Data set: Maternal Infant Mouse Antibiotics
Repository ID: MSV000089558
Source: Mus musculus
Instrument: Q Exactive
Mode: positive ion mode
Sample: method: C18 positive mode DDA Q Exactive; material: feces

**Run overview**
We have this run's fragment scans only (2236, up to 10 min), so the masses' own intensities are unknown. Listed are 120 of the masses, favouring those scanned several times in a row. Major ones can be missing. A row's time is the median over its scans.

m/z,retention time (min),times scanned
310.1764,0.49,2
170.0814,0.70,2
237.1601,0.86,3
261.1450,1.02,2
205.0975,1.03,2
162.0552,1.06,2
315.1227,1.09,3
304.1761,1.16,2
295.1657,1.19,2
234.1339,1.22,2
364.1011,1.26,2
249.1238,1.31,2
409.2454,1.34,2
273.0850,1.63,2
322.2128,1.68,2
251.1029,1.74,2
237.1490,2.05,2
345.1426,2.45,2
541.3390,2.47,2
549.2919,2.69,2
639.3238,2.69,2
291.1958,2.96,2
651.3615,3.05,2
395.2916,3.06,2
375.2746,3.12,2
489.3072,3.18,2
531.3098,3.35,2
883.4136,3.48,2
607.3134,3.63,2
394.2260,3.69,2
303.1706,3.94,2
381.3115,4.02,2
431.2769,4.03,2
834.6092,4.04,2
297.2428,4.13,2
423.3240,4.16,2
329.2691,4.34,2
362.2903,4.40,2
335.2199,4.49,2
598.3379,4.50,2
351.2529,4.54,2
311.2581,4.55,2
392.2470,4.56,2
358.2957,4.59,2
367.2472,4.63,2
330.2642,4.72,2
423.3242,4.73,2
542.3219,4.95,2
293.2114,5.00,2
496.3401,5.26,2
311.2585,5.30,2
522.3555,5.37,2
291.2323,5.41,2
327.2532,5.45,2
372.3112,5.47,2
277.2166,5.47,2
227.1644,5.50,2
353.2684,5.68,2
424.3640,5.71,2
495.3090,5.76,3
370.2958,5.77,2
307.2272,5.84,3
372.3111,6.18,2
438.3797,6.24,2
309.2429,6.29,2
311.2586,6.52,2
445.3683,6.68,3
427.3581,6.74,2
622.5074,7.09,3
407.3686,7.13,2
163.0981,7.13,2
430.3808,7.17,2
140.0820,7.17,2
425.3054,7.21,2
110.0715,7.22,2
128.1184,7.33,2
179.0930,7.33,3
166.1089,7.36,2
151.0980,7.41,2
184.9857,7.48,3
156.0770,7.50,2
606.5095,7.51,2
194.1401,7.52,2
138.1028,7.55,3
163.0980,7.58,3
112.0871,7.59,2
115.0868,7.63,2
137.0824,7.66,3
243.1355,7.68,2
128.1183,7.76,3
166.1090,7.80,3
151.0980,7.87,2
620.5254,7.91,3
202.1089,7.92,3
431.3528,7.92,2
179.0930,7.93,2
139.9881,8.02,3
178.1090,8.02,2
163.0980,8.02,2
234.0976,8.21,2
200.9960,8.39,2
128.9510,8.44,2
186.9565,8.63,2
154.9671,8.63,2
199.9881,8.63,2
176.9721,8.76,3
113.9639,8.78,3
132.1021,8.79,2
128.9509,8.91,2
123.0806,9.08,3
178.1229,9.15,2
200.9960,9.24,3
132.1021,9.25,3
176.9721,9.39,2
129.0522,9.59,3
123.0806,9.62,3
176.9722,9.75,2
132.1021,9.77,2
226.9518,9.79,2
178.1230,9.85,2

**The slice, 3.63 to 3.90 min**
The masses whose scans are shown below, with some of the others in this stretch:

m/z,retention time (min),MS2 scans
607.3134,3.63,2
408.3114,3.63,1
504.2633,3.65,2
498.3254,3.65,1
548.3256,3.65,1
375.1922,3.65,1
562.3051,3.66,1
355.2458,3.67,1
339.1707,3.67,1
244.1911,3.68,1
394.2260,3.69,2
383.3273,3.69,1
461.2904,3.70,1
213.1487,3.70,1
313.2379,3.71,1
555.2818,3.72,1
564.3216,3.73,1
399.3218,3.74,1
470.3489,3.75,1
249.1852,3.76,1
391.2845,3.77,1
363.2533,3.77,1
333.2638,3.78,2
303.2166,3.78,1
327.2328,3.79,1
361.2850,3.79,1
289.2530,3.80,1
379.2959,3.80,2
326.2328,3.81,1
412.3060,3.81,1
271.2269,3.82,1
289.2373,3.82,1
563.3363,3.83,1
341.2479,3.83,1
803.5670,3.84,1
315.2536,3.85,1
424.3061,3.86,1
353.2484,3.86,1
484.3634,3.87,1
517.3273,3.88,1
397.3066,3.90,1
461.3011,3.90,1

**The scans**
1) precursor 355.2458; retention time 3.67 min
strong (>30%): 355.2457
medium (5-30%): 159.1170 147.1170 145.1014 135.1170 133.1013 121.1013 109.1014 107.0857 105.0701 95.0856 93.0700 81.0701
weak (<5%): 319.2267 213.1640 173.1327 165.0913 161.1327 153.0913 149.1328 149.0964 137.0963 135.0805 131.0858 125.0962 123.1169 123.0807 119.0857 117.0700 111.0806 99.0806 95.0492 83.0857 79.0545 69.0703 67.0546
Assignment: C18H36NaO5+; most likely C18H36O5 as [M+Na]+. No structure assigned. Class: Fatty Acyls. This ion alone may not settle the call.
Fragment ions: 355.2457 = C18H36NaO5+ (precursor) | 213.1640 = C16H21+ | 173.1327 = C13H17+ | 165.0913 = C10H13O2+ | 161.1327 = C12H17+ | 159.1170 = C12H15+ | 153.0913 = C9H13O2+ | 149.1328 = C11H17+ | 149.0964 = C10H13O+ | 147.1170 = C11H15+ | 145.1014 = C11H13+ | 137.0963 = C9H13O+ | 135.0805 = C9H11O+ | 131.0858 = C10H11+ | 125.0962 = C8H13O+ | 123.1169 = C9H15+ | 123.0807 = C8H11O+ | 119.0857 = C9H11+ | 117.0700 = C9H9+ | 111.0806 = C7H11O+ | 109.1014 = C8H13+ | 107.0857 = C8H11+ | 105.0701 = C8H9+ | 99.0806 = C6H11O+ | 95.0856 = C7H11+ | 95.0492 = C6H7O+ | 93.0700 = C7H9+ | 83.0857 = C6H11+ | 81.0701 = C6H9+ | 79.0545 = C6H7+ | 69.0703 = C5H9+ | 67.0546 = C5H7+

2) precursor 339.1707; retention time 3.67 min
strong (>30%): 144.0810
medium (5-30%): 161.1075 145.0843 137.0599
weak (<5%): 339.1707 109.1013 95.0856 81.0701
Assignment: C20H23N2O3+; most likely C20H22N2O3 as [M+H]+. No structure assigned.
Possible structures for C20H22N2O3 [M+H]+ (probability): COc1cc(CCC(=O)NCCc2c[nH]c3ccccc23)ccc1O (in silico), p=22% | not listed, p=78%
Fragment ions: 339.1707 = C20H23N2O3+ (precursor) | 161.1075 = C10H13N2+ | 144.0810 = C10H10N+ | 137.0599 = C8H9O2+

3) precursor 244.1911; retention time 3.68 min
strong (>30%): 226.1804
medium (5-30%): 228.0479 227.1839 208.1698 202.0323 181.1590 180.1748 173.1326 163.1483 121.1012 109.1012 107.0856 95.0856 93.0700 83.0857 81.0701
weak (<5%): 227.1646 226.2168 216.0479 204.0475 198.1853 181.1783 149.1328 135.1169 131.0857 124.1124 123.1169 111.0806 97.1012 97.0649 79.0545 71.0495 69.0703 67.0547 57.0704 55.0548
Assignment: C13H26NO3+; most likely C13H25NO3 as [M+H]+. No structure assigned.
Possible structures for C13H25NO3 [M+H]+ (probability): 13-amino-13-oxotridecanoic acid, NC(=O)CCCCCCCCCCCC(=O)O (in silico), p=21% | not listed, p=79%
Fragment ions: 226.1804 = C13H24NO2+ (loss of H2O) | 208.1698 = C13H22NO+ (loss of 2 H2O) | 181.1590 = C12H21O+ (loss of CH5NO2) | 180.1748 = C12H22N+ (loss of CH2O2 + H2O) | 173.1326 = C13H17+ | 163.1483 = C12H19+ | 111.0806 = C7H11O+ | 109.1012 = C8H13+ | 107.0856 = C8H11+ | 97.1012 = C7H13+ | 95.0856 = C7H11+ | 93.0700 = C7H9+ | 83.0857 = C6H11+ | 81.0701 = C6H9+ | 69.0703 = C5H9+ | 67.0547 = C5H7+

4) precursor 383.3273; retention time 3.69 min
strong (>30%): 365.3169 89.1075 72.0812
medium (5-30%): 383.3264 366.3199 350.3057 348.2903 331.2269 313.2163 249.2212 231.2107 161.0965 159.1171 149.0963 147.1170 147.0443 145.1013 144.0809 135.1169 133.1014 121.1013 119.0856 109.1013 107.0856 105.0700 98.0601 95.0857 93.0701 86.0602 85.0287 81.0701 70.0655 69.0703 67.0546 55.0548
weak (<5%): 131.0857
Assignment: C22H43N2O3+; most likely C22H42N2O3 as [M+H]+. No structure assigned.
Fragment ions: 383.3264 = C22H43N2O3+ (precursor) | 365.3169 = C22H41N2O2+ (loss of H2O) | 348.2903 = C22H38NO2+ (loss of H2O + NH3) | 249.2212 = C17H29O+ | 161.0965 = C11H13O+ | 159.1171 = C12H15+ | 149.0963 = C10H13O+ | 147.1170 = C11H15+ | 147.0443 = C9H7O2+ | 145.1013 = C11H13+ | 144.0809 = C10H10N+ | 131.0857 = C10H11+ | 119.0856 = C9H11+ | 109.1013 = C8H13+ | 107.0856 = C8H11+ | 105.0700 = C8H9+ | 98.0601 = C5H8NO+ | 95.0857 = C7H11+ | 93.0701 = C7H9+ | 89.1075 = C4H13N2+ | 86.0602 = C4H8NO+ | 85.0287 = C4H5O2+ | 81.0701 = C6H9+ | 72.0812 = C4H10N+ | 70.0655 = C4H8N+ | 69.0703 = C5H9+ | 67.0546 = C5H7+ | 55.0548 = C4H7+

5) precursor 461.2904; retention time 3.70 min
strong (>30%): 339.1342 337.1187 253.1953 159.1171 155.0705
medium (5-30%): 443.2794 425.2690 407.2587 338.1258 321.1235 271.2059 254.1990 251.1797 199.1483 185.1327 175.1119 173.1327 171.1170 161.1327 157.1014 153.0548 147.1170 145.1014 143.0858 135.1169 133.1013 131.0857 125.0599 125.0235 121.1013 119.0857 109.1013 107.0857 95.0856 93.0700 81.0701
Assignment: Ion formula C27H41O6+; adduct and structure open. Class: Steroids and steroid derivatives.
Fragment ions: 443.2794 = C27H39O5+ (loss of H2O) | 425.2690 = C27H37O4+ (loss of 2 H2O) | 407.2587 = C27H35O3+ (loss of 3 H2O) | 271.2059 = C19H27O+ | 253.1953 = C19H25+ | 251.1797 = C19H23+ | 199.1483 = C15H19+ | 185.1327 = C14H17+ | 175.1119 = C12H15O+ | 173.1327 = C13H17+ | 171.1170 = C13H15+ | 161.1327 = C12H17+ | 159.1171 = C12H15+ | 157.1014 = C12H13+ | 155.0705 = C8H11O3+ | 153.0548 = C8H9O3+ | 147.1170 = C11H15+ | 145.1014 = C11H13+ | 143.0858 = C11H11+ | 131.0857 = C10H11+ | 125.0599 = C7H9O2+ | 125.0235 = C6H5O3+ | 119.0857 = C9H11+ | 109.1013 = C8H13+ | 107.0857 = C8H11+ | 95.0856 = C7H11+ | 93.0700 = C7H9+ | 81.0701 = C6H9+

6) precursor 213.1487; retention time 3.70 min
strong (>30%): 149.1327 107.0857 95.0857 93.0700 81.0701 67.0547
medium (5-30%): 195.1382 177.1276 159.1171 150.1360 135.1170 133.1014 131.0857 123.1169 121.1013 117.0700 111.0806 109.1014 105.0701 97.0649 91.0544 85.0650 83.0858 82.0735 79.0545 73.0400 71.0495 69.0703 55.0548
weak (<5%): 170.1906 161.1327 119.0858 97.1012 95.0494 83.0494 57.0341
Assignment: Ion formula C12H21O3+; adduct and structure open.
Fragment ions: 195.1382 = C12H19O2+ (loss of H2O) | 177.1276 = C12H17O+ (loss of 2 H2O) | 159.1171 = C12H15+ (loss of 3 H2O) | 149.1327 = C11H17+ (loss of CH2O2 + H2O) | 131.0857 = C10H11+ | 123.1169 = C9H15+ (loss of C3H6O3) | 119.0858 = C9H11+ | 117.0700 = C9H9+ | 111.0806 = C7H11O+ | 109.1014 = C8H13+ | 107.0857 = C8H11+ | 105.0701 = C8H9+ | 97.0649 = C6H9O+ | 95.0857 = C7H11+ | 95.0494 = C6H7O+ | 93.0700 = C7H9+ | 91.0544 = C7H7+ | 85.0650 = C5H9O+ | 83.0858 = C6H11+ | 83.0494 = C5H7O+ | 81.0701 = C6H9+ | 79.0545 = C6H7+ | 71.0495 = C4H7O+ | 69.0703 = C5H9+ | 67.0547 = C5H7+ | 57.0341 = C3H5O+ | 55.0548 = C4H7+

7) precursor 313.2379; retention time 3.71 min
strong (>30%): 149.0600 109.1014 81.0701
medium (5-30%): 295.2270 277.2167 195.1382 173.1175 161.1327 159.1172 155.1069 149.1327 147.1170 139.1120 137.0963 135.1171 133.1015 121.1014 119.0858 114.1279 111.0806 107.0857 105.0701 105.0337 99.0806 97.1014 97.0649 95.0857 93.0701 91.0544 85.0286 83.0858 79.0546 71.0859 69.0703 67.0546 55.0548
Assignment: C18H33O4+; most likely C18H32O4 as [M+H]+. No structure assigned.
Fragment ions: 295.2270 = C18H31O3+ (loss of H2O) | 277.2167 = C18H29O2+ (loss of 2 H2O) | 195.1382 = C12H19O2+ | 173.1175 = C9H17O3+ | 161.1327 = C12H17+ | 159.1172 = C12H15+ | 155.1069 = C9H15O2+ | 149.1327 = C11H17+ | 149.0600 = C9H9O2+ | 147.1170 = C11H15+ | 139.1120 = C9H15O+ | 137.0963 = C9H13O+ | 119.0858 = C9H11+ | 111.0806 = C7H11O+ | 109.1014 = C8H13+ | 107.0857 = C8H11+ | 105.0701 = C8H9+ | 105.0337 = C7H5O+ | 99.0806 = C6H11O+ | 97.1014 = C7H13+ | 97.0649 = C6H9O+ | 95.0857 = C7H11+ | 93.0701 = C7H9+ | 91.0544 = C7H7+ | 85.0286 = C4H5O2+ | 83.0858 = C6H11+ | 81.0701 = C6H9+ | 79.0546 = C6H7+ | 71.0859 = C5H11+ | 69.0703 = C5H9+ | 67.0546 = C5H7+ | 55.0548 = C4H7+

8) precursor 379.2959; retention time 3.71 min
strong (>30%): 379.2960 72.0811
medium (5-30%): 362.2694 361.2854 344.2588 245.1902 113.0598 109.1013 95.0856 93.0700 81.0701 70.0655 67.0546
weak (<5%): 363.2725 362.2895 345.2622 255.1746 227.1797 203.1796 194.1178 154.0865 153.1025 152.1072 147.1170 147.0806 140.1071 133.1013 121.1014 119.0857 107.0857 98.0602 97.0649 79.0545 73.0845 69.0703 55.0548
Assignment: Ion formula C22H39N2O3+; adduct and structure open.
Fragment ions: 379.2960 = C22H39N2O3+ (precursor) | 362.2694 = C22H36NO3+ (loss of NH3) | 361.2854 = C22H37N2O2+ (loss of H2O) | 344.2588 = C22H34NO2+ (loss of H2O + NH3) | 245.1902 = C17H25O+ | 203.1796 = C15H23+ | 194.1178 = C11H16NO2+ | 154.0865 = C8H12NO2+ | 152.1072 = C9H14NO+ | 147.1170 = C11H15+ | 147.0806 = C10H11O+ | 140.1071 = C8H14NO+ | 119.0857 = C9H11+ | 113.0598 = C6H9O2+ | 109.1013 = C8H13+ | 107.0857 = C8H11+ | 98.0602 = C5H8NO+ | 97.0649 = C6H9O+ | 95.0856 = C7H11+ | 93.0700 = C7H9+ | 81.0701 = C6H9+ | 72.0811 = C4H10N+ | 70.0655 = C4H8N+ | 69.0703 = C5H9+ | 67.0546 = C5H7+

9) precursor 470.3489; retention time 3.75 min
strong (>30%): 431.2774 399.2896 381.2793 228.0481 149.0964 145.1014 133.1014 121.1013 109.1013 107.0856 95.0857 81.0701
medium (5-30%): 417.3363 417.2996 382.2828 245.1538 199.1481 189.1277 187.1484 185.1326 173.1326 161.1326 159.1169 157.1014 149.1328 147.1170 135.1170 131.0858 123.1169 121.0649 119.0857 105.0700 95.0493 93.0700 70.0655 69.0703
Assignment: Low-mass fragments fit 173.1326 C13H17+, 161.1326 C12H17+, 159.1169 C12H15+, 157.1014 C12H13+, 149.1328 C11H17+, 149.0964 C10H13O+, 147.1170 C11H15+, 145.1014 C11H13+, 131.0858 C10H11+, 123.1169 C9H15+, 121.0649 C8H9O+, 119.0857 C9H11+, 109.1013 C8H13+, 107.0856 C8H11+, 105.0700 C8H9+, 95.0857 C7H11+, 95.0493 C6H7O+, 93.0700 C7H9+, 81.0701 C6H9+, 70.0655 C4H8N+, 69.0703 C5H9+.

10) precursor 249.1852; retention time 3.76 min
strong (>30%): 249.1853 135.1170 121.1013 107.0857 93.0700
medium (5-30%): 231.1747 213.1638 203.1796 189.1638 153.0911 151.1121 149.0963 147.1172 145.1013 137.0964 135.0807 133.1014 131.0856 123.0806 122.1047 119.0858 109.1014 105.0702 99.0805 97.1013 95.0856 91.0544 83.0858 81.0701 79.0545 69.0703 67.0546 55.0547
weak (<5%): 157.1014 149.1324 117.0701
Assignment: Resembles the [M+H-H2O]+ spectrum of FA 18:3;O (m/z 277.2162); the precursor differs by -C2H4. 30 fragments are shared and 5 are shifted. Ion formula C16H25O2+. The link is tentative.
Fragment ions: 249.1853 = C16H25O2+ (precursor) | 231.1747 = C16H23O+ (loss of H2O) | 213.1638 = C16H21+ (loss of 2 H2O) | 149.1324 = C11H17+ | 149.0963 = C10H13O+ | 147.1172 = C11H15+ | 145.1013 = C11H13+ | 137.0964 = C9H13O+ | 131.0856 = C10H11+ | 119.0858 = C9H11+ | 117.0701 = C9H9+ | 109.1014 = C8H13+ | 107.0857 = C8H11+ | 105.0702 = C8H9+ | 97.1013 = C7H13+ | 95.0856 = C7H11+ | 93.0700 = C7H9+ | 91.0544 = C7H7+ | 83.0858 = C6H11+ | 81.0701 = C6H9+ | 79.0545 = C6H7+ | 69.0703 = C5H9+ | 67.0546 = C5H7+ | 55.0547 = C4H7+

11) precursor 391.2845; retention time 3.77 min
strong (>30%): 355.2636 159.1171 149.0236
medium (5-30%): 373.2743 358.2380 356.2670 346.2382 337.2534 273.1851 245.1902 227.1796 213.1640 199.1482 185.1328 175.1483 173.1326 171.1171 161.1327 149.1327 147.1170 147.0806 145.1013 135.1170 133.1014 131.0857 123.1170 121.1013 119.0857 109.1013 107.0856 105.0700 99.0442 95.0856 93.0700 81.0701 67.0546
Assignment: Ion formula C24H39O4+; adduct and structure open. Class: Steroids and steroid derivatives.
Fragment ions: 373.2743 = C24H37O3+ (loss of H2O) | 355.2636 = C24H35O2+ (loss of 2 H2O) | 337.2534 = C24H33O+ (loss of 3 H2O) | 273.1851 = C18H25O2+ | 245.1902 = C17H25O+ | 227.1796 = C17H23+ | 213.1640 = C16H21+ | 199.1482 = C15H19+ | 185.1328 = C14H17+ | 175.1483 = C13H19+ | 173.1326 = C13H17+ | 171.1171 = C13H15+ | 161.1327 = C12H17+ | 159.1171 = C12H15+ | 149.1327 = C11H17+ | 149.0236 = C8H5O3+ | 147.1170 = C11H15+ | 147.0806 = C10H11O+ | 145.1013 = C11H13+ | 131.0857 = C10H11+ | 123.1170 = C9H15+ | 119.0857 = C9H11+ | 109.1013 = C8H13+ | 107.0856 = C8H11+ | 105.0700 = C8H9+ | 99.0442 = C5H7O2+ | 95.0856 = C7H11+ | 93.0700 = C7H9+ | 81.0701 = C6H9+ | 67.0546 = C5H7+

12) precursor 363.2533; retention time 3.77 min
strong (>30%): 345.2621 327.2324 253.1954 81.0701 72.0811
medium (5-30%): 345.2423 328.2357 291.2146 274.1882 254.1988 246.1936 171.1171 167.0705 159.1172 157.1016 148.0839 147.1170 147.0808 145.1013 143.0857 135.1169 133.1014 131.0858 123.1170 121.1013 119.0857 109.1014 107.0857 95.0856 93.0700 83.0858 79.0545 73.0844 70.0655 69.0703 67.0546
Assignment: Neutral losses: H2O to 345.2423, 2 H2O to 327.2324. Low-mass fragments fit 171.1171 C13H15+, 159.1172 C12H15+, 157.1016 C12H13+, 147.1170 C11H15+, 145.1013 C11H13+, 143.0857 C11H11+, 131.0858 C10H11+, 123.1170 C9H15+, 119.0857 C9H11+, 109.1014 C8H13+, 107.0857 C8H11+, 95.0856 C7H11+, 93.0700 C7H9+, 83.0858 C6H11+, 81.0701 C6H9+, 79.0545 C6H7+, 72.0811 C4H10N+, 70.0655 C4H8N+, 69.0703 C5H9+, 67.0546 C5H7+.

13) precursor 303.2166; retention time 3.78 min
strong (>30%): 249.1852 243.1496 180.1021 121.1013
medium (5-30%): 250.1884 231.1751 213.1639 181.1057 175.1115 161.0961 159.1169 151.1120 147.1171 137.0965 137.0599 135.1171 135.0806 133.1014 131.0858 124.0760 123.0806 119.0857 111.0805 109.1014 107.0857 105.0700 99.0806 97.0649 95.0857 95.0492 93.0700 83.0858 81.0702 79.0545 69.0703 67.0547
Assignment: C16H31O5+; most likely C16H30O5 as [M+H]+. No structure assigned. Class: Fatty Acyls.
Fragment ions: 249.1852 = C16H25O2+ (loss of 3 H2O) | 231.1751 = C16H23O+ | 213.1639 = C16H21+ | 161.0961 = C11H13O+ | 159.1169 = C12H15+ | 151.1120 = C10H15O+ | 147.1171 = C11H15+ | 137.0965 = C9H13O+ | 137.0599 = C8H9O2+ | 135.0806 = C9H11O+ | 131.0858 = C10H11+ | 123.0806 = C8H11O+ | 119.0857 = C9H11+ | 111.0805 = C7H11O+ | 109.1014 = C8H13+ | 107.0857 = C8H11+ | 105.0700 = C8H9+ | 99.0806 = C6H11O+ | 97.0649 = C6H9O+ | 95.0857 = C7H11+ | 95.0492 = C6H7O+ | 93.0700 = C7H9+ | 83.0858 = C6H11+ | 81.0702 = C6H9+ | 79.0545 = C6H7+ | 69.0703 = C5H9+ | 67.0547 = C5H7+

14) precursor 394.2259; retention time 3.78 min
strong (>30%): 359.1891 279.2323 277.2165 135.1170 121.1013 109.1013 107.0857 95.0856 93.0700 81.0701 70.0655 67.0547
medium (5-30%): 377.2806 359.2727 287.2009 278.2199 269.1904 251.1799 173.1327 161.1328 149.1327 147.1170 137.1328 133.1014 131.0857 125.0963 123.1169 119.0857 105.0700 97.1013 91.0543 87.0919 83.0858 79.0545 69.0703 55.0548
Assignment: Ion formula C18H36NO6S+; adduct and structure open.
Fragment ions: 359.1891 = C18H31O5S+ (loss of H2O + NH3) | 173.1327 = C13H17+ | 161.1328 = C12H17+ | 149.1327 = C11H17+ | 147.1170 = C11H15+ | 137.1328 = C10H17+ | 131.0857 = C10H11+ | 125.0963 = C8H13O+ | 123.1169 = C9H15+ | 119.0857 = C9H11+ | 109.1013 = C8H13+ | 107.0857 = C8H11+ | 105.0700 = C8H9+ | 97.1013 = C7H13+ | 95.0856 = C7H11+ | 93.0700 = C7H9+ | 91.0543 = C7H7+ | 83.0858 = C6H11+ | 81.0701 = C6H9+ | 79.0545 = C6H7+ | 69.0703 = C5H9+ | 67.0547 = C5H7+ | 55.0548 = C4H7+

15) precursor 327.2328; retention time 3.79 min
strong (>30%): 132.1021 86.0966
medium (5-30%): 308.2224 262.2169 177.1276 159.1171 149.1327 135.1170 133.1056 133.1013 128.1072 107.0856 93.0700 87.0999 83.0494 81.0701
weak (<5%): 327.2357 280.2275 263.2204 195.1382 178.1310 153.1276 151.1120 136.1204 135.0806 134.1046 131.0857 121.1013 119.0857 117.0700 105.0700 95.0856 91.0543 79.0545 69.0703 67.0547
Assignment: Low-mass fragments fit 159.1171 C12H15+, 149.1327 C11H17+, 107.0856 C8H11+, 93.0700 C7H9+, 86.0966 C5H12N+, 83.0494 C5H7O+, 81.0701 C6H9+.

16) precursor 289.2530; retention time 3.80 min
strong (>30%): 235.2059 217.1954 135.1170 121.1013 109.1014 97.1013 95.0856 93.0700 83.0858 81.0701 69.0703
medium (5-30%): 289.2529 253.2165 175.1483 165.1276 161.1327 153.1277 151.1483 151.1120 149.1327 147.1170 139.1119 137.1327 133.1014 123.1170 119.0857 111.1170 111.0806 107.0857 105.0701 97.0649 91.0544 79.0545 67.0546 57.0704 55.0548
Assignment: Ion formula C20H33O+; adduct and structure open.
Fragment ions: 289.2529 = C20H33O+ (precursor) | 235.2059 = C16H27O+ (loss of C4H6) | 217.1954 = C16H25+ (loss of C4H8O) | 175.1483 = C13H19+ | 165.1276 = C11H17O+ | 161.1327 = C12H17+ | 153.1277 = C10H17O+ | 151.1483 = C11H19+ | 151.1120 = C10H15O+ | 149.1327 = C11H17+ | 147.1170 = C11H15+ | 139.1119 = C9H15O+ | 137.1327 = C10H17+ | 123.1170 = C9H15+ | 119.0857 = C9H11+ | 111.1170 = C8H15+ | 111.0806 = C7H11O+ | 109.1014 = C8H13+ | 107.0857 = C8H11+ | 105.0701 = C8H9+ | 97.1013 = C7H13+ | 97.0649 = C6H9O+ | 95.0856 = C7H11+ | 93.0700 = C7H9+ | 91.0544 = C7H7+ | 83.0858 = C6H11+ | 81.0701 = C6H9+ | 79.0545 = C6H7+ | 69.0703 = C5H9+ | 67.0546 = C5H7+ | 57.0704 = C4H9+ | 55.0548 = C4H7+

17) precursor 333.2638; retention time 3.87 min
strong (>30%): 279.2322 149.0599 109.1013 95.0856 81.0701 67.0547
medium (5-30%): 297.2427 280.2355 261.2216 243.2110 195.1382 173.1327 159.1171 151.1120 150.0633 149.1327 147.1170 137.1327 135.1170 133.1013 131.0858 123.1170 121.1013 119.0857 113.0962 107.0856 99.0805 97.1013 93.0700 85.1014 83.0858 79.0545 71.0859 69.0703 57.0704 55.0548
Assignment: C18H37O5+; most likely C18H36O5 as [M+H]+. No structure assigned. Class: Fatty Acyls.
Possible structures for C18H36O5 [M+H]+ (probability): CCCCCC(O)C(O)CC(O)CCCCCCCCC(=O)O (in silico), p=5% | 9,10,13-trihydroxystearic acid, CCCCCC(O)CCC(O)C(O)CCCCCCCC(=O)O, p=4% | 9,12,13-trihydroxyoctadecanoic acid, CCCCCC(O)C(O)CCC(O)CCCCCCCC(=O)O (in silico), p=3% | not listed, p=88%
Fragment ions: 297.2427 = C18H33O3+ (loss of 2 H2O) | 279.2322 = C18H31O2+ (loss of 3 H2O) | 261.2216 = C18H29O+ | 243.2110 = C18H27+ | 173.1327 = C13H17+ | 159.1171 = C12H15+ | 151.1120 = C10H15O+ | 149.1327 = C11H17+ | 147.1170 = C11H15+ | 137.1327 = C10H17+ | 131.0858 = C10H11+ | 123.1170 = C9H15+ | 119.0857 = C9H11+ | 113.0962 = C7H13O+ | 109.1013 = C8H13+ | 107.0856 = C8H11+ | 99.0805 = C6H11O+ | 97.1013 = C7H13+ | 95.0856 = C7H11+ | 93.0700 = C7H9+ | 85.1014 = C6H13+ | 83.0858 = C6H11+ | 81.0701 = C6H9+ | 79.0545 = C6H7+ | 71.0859 = C5H11+ | 69.0703 = C5H9+ | 67.0547 = C5H7+ | 57.0704 = C4H9+ | 55.0548 = C4H7+

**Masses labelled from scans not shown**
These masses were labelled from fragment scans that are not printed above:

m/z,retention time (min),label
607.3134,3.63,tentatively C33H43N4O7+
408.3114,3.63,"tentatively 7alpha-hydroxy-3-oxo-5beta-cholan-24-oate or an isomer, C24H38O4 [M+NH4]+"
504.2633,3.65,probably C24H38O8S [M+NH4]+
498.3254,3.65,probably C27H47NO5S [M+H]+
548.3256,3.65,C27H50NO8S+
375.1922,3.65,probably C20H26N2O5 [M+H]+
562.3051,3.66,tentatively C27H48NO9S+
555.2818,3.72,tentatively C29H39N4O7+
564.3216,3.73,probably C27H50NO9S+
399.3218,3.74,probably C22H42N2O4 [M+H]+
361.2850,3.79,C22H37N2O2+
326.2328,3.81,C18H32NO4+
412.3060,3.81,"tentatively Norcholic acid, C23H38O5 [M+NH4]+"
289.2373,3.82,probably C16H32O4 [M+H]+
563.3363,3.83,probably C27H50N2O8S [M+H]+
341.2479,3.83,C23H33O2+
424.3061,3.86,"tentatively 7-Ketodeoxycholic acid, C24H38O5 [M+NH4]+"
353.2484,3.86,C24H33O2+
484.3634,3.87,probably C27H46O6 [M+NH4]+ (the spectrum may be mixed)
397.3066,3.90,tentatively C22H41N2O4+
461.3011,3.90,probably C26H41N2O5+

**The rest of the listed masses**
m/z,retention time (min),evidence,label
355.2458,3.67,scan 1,probably C18H36O5 [M+Na]+
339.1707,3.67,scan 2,probably C20H22N2O3 [M+H]+
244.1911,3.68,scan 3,probably C13H25NO3 [M+H]+
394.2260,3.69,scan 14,C18H36NO6S+
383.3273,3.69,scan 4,probably C22H42N2O3 [M+H]+
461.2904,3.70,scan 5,C27H41O6+
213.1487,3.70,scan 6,C12H21O3+
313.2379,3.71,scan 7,probably C18H32O4 [M+H]+
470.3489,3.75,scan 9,no label
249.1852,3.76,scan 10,C16H25O2+
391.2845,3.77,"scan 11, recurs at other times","C24H39O4+ (perhaps background, or a peak's tail)"
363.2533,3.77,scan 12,no label
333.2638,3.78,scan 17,probably C18H36O5 [M+H]+
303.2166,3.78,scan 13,probably C16H30O5 [M+H]+
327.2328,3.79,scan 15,no label
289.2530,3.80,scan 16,C20H33O+
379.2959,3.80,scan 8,C22H39N2O3+
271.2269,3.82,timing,probably [M+H-H2O]+ of the molecule that gives 289.2373 (C16H32O4)
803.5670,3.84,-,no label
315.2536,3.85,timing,probably [M+H-H2O]+ of the molecule that gives 333.2638 (C18H36O5)
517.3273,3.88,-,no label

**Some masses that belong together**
- At 3.78 min, 2 masses probably come from one molecule, C18H36O5: 333.2638 [M+H]+ and 315.2536 [M+H-H2O]+.
- At 3.82 min, 2 masses probably come from one molecule, C16H32O4: 289.2373 [M+H]+ and 271.2269 [M+H-H2O]+.